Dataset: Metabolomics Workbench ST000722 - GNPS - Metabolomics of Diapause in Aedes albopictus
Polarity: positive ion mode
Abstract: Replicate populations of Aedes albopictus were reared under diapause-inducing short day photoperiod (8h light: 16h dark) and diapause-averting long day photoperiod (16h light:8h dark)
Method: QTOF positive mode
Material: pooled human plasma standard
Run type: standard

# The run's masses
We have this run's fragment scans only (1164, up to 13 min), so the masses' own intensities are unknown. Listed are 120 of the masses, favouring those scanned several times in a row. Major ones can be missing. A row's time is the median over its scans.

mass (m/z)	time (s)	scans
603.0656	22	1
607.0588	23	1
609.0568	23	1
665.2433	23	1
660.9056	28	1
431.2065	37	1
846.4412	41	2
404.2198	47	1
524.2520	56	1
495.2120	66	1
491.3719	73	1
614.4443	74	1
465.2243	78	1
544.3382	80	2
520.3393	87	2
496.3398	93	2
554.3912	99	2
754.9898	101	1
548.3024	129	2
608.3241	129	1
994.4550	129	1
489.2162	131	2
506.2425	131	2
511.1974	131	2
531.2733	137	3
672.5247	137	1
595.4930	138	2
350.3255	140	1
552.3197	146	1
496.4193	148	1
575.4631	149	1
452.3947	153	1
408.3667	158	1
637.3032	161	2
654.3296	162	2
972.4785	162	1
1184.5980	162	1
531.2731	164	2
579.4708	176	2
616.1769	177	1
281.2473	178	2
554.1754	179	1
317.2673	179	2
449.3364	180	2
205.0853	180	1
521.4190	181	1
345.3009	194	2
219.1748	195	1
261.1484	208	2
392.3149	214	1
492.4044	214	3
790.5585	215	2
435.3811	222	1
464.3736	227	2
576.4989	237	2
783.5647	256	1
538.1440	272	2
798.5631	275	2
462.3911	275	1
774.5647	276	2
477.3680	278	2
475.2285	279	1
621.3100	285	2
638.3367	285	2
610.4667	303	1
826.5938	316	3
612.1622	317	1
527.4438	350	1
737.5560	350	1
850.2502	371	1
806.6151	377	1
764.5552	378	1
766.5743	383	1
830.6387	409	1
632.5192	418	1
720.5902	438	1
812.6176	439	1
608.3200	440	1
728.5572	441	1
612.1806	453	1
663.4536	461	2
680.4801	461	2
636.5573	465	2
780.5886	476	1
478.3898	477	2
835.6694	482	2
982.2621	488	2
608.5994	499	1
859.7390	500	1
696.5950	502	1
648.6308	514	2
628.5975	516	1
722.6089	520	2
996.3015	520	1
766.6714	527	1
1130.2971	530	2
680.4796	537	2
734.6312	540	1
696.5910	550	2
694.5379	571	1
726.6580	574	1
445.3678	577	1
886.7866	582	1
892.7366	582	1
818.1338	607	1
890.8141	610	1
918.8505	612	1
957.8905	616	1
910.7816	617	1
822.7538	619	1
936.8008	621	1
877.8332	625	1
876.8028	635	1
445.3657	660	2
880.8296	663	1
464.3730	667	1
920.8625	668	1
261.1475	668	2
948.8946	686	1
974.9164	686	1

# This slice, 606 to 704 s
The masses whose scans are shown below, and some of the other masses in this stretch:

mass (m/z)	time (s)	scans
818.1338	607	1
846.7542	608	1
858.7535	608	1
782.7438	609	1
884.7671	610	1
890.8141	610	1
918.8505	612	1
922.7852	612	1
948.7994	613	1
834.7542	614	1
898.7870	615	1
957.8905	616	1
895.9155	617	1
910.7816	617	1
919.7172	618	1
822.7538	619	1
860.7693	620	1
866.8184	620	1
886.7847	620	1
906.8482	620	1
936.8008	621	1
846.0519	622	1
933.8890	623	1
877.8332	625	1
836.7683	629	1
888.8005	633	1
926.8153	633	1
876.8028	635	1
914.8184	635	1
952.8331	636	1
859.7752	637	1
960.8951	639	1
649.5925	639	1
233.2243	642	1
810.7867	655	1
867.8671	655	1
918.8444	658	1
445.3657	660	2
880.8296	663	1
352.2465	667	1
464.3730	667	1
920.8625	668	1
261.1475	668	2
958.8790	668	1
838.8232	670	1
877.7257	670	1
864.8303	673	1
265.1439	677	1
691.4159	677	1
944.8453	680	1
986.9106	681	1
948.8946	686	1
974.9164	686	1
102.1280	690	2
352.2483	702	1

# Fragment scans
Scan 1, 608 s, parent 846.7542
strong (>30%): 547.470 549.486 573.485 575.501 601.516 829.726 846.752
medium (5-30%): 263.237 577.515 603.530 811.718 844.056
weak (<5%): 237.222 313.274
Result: Level 3: TG 50:3 | C53H96O6 | [M+NH4]+.
Assigned peaks: 237.222 C16H29O+; 263.237 C18H31O+; 313.274 C19H37O3+; 547.470 C35H63O4+; 549.486 C35H65O4+; 573.485 C37H65O4+; 575.501 C37H67O4+; 601.516 C39H69O4+; 811.718 C53H95O5+; 829.726 C53H97O6+; 846.752 C53H100NO6+ (precursor)

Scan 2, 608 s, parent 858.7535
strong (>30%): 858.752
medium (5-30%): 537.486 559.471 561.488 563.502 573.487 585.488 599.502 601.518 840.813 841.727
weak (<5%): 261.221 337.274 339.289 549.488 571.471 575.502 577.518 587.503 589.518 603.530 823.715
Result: triacylglycerol; TG 51:4; C54H96O6; [M+NH4]+.
Assigned peaks: 261.221 C18H29O+; 337.274 C21H37O3+; 339.289 C21H39O3+; 537.486 C34H65O4+; 549.488 C35H65O4+; 559.471 C36H63O4+; 561.488 C36H65O4+; 563.502 C36H67O4+; 571.471 C37H63O4+; 573.487 C37H65O4+; 575.502 C37H67O4+; 577.518 C37H69O4+; 585.488 C38H65O4+; 587.503 C38H67O4+; 589.518 C38H69O4+; 599.502 C39H67O4+; 601.518 C39H69O4+; 823.715 C54H95O5+; 841.727 C54H97O6+; 858.752 C54H100NO6+ (precursor)

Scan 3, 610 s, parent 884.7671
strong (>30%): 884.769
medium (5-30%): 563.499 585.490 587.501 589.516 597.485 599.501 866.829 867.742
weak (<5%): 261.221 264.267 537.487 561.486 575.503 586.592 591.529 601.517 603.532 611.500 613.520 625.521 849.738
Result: triacylglycerol; TG 53:5; C56H98O6; [M+NH4]+.
Assigned peaks: 261.221 C18H29O+; 537.487 C34H65O4+; 561.486 C36H65O4+; 575.503 C37H67O4+; 585.490 C38H65O4+; 586.592 C40H76NO+; 587.501 C38H67O4+; 597.485 C39H65O4+; 599.501 C39H67O4+; 601.517 C39H69O4+; 603.532 C39H71O4+; 611.500 C40H67O4+; 613.520 C40H69O4+; 625.521 C41H69O4+; 867.742 C56H99O6+; 884.769 C56H102NO6+ (precursor)

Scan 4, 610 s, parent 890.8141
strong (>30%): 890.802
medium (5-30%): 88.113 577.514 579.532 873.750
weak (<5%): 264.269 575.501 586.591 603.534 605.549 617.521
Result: Composition C56H108NO6+; not identified further.
Assigned peaks: 264.269 C18H34N+; 575.501 C37H67O4+; 579.532 C37H71O4+; 586.591 C40H76NO+; 603.534 C39H71O4+; 605.549 C39H73O4+

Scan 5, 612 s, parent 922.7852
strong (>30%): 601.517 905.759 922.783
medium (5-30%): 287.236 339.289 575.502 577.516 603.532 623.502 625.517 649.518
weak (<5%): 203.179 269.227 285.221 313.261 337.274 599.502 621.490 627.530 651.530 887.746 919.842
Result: Level 3: TG 56:7 | C59H100O6 | [M+NH4]+.
Assigned peaks: 203.179 C15H23+; 269.227 C20H29+; 285.221 C20H29O+; 287.236 C20H31O+; 337.274 C21H37O3+; 339.289 C21H39O3+; 575.502 C37H67O4+; 577.516 C37H69O4+; 599.502 C39H67O4+; 601.517 C39H69O4+; 603.532 C39H71O4+; 621.490 C41H65O4+; 623.502 C41H67O4+; 625.517 C41H69O4+; 649.518 C43H69O4+; 887.746 C59H99O5+; 905.759 C59H101O6+; 922.783 C59H104NO6+ (precursor)

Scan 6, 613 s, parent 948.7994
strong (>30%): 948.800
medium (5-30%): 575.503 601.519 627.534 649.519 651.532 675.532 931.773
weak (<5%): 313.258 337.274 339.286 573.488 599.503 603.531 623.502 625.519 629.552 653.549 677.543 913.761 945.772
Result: Level 3: TG 58:8 | C61H102O6 | [M+NH4]+.
Assigned peaks: 337.274 C21H37O3+; 573.488 C37H65O4+; 575.503 C37H67O4+; 599.503 C39H67O4+; 601.519 C39H69O4+; 603.531 C39H71O4+; 623.502 C41H67O4+; 625.519 C41H69O4+; 627.534 C41H71O4+; 649.519 C43H69O4+; 651.532 C43H71O4+; 653.549 C43H73O4+; 675.532 C45H71O4+; 913.761 C61H101O5+; 931.773 C61H103O6+; 948.800 C61H106NO6+ (precursor)

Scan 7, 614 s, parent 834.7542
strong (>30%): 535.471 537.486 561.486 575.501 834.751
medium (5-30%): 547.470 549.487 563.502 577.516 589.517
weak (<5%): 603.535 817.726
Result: [M+NH4]+ of TG 49:2, C52H96O6 (rule-based lipid annotation). Sum composition; the individual chains are not resolved.
Assigned peaks: 535.471 C34H63O4+; 537.486 C34H65O4+; 547.470 C35H63O4+; 549.487 C35H65O4+; 561.486 C36H65O4+; 563.502 C36H67O4+; 575.501 C37H67O4+; 577.516 C37H69O4+; 589.517 C38H69O4+; 603.535 C39H71O4+; 817.726 C52H97O6+; 834.751 C52H100NO6+ (precursor)

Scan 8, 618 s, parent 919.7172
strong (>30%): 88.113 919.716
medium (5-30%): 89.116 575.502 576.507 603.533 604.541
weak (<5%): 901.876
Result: Composition C57H100KO6+; not identified further. Another ion of the same compound would help confirm this.

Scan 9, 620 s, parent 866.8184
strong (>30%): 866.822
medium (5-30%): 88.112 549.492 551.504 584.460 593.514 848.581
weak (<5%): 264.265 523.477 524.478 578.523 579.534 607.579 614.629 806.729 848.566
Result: Tentative composition C54H108NO6+.

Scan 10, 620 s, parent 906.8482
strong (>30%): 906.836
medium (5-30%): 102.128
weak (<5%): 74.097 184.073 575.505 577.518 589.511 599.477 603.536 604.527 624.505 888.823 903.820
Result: Tentative composition C57H112NO6+.
Assigned peaks: 577.518 C37H69O4+

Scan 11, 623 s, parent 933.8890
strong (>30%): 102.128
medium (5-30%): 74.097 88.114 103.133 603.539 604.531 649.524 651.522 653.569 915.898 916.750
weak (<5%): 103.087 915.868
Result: Low-mass fragments fit 102.128 C6H16N+, 74.097 C4H12N+.

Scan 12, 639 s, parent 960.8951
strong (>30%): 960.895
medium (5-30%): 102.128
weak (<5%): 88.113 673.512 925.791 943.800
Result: Tentative composition C61H118NO6+. Likely class: Glycerolipids.

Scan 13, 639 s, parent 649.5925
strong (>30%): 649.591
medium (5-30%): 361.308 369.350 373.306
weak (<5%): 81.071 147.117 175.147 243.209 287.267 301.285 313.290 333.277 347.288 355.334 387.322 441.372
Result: A weak lead: CE 18:2, C45H76O2, [M+H]+.
Assigned peaks: 81.071 C6H9+; 147.117 C11H15+; 175.147 C13H19+; 313.290 C23H37+; 333.277 C22H37O2+; 361.308 C24H41O2+; 369.350 C27H45+; 441.372 C30H49O2+; 649.591 C45H77O2+ (precursor)

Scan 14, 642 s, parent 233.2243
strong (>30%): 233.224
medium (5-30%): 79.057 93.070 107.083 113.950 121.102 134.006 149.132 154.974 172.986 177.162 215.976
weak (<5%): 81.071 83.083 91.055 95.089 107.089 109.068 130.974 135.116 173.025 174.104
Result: Neutral losses: C4H8 to 177.162. Low-mass fragments fit 149.132 C11H17+.

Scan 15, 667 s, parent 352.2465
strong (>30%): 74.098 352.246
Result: Composition C20H34NO4+; not identified further. This scan alone may not settle the call.

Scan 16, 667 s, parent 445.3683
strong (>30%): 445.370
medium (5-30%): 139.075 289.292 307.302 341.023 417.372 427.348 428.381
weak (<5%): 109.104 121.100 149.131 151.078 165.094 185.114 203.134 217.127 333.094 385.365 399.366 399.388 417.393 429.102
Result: Composition C29H49O3+; not identified further. This scan alone may not settle the call.

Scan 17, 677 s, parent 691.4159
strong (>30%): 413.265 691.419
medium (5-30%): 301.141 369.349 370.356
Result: Tentative composition C40H60NaO8+.
Assigned peaks: 301.141 C16H22NaO4+; 413.265 C24H38NaO4+; 691.419 C40H60NaO8+ (precursor)

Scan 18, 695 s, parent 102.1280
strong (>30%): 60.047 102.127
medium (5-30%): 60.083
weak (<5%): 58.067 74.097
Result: Tentative composition C6H16N+. May be an in-source fragment.

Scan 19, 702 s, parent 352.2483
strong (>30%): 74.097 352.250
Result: Composition C20H34NO4+; not identified further. This scan alone may not settle the call.
Assigned peaks: 74.097 C4H12N+; 352.250 C20H34NO4+ (precursor)

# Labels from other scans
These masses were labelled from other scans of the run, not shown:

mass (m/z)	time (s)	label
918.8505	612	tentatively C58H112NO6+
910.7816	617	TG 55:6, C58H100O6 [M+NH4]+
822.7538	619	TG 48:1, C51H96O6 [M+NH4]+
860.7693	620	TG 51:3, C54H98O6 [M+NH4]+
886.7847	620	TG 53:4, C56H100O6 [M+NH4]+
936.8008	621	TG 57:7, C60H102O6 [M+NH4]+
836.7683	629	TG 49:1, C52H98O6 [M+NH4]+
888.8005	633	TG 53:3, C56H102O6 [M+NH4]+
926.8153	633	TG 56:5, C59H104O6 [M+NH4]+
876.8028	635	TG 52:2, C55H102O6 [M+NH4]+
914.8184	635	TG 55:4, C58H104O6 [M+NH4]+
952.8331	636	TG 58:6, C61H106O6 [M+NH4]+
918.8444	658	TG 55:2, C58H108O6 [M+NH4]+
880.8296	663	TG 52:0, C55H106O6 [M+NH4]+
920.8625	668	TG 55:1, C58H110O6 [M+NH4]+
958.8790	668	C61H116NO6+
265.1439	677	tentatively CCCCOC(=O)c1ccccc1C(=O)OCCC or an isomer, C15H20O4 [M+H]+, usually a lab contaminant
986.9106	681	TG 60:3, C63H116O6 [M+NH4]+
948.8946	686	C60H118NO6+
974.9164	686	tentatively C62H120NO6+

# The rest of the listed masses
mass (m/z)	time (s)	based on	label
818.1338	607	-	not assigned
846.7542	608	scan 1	TG 50:3, C53H96O6 [M+NH4]+
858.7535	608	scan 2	TG 51:4, C54H96O6 [M+NH4]+
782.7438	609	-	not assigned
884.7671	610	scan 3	TG 53:5, C56H98O6 [M+NH4]+
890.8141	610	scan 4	C56H108NO6+
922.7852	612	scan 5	TG 56:7, C59H100O6 [M+NH4]+
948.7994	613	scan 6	TG 58:8, C61H102O6 [M+NH4]+
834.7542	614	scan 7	TG 49:2, C52H96O6 [M+NH4]+
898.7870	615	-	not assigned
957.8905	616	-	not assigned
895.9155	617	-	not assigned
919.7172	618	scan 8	probably C57H100KO6+
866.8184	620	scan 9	tentatively C54H108NO6+
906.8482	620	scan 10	tentatively C57H112NO6+
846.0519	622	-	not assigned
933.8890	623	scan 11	not assigned
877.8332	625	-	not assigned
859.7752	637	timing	probably [M+H]+ of the molecule that gives 876.8028 (TG 52:2)
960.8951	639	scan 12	tentatively C61H118NO6+
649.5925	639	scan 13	tentatively CE 18:2, C45H76O2 [M+H]+
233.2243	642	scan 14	not assigned
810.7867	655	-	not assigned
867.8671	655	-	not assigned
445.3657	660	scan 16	probably C29H49O3+
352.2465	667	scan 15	probably C20H34NO4+
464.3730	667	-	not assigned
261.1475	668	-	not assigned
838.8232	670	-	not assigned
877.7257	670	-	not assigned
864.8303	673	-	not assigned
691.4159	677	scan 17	tentatively C40H60NaO8+
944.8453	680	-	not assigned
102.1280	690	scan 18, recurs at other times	tentatively C6H16N+ (perhaps background, or a peak's tail)
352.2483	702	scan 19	probably C20H34NO4+

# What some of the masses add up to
- At 635 s, 2 masses probably come from one molecule, TG 52:2 (C55H102O6): 876.8028 [M+NH4]+ and 859.7752 [M+H]+.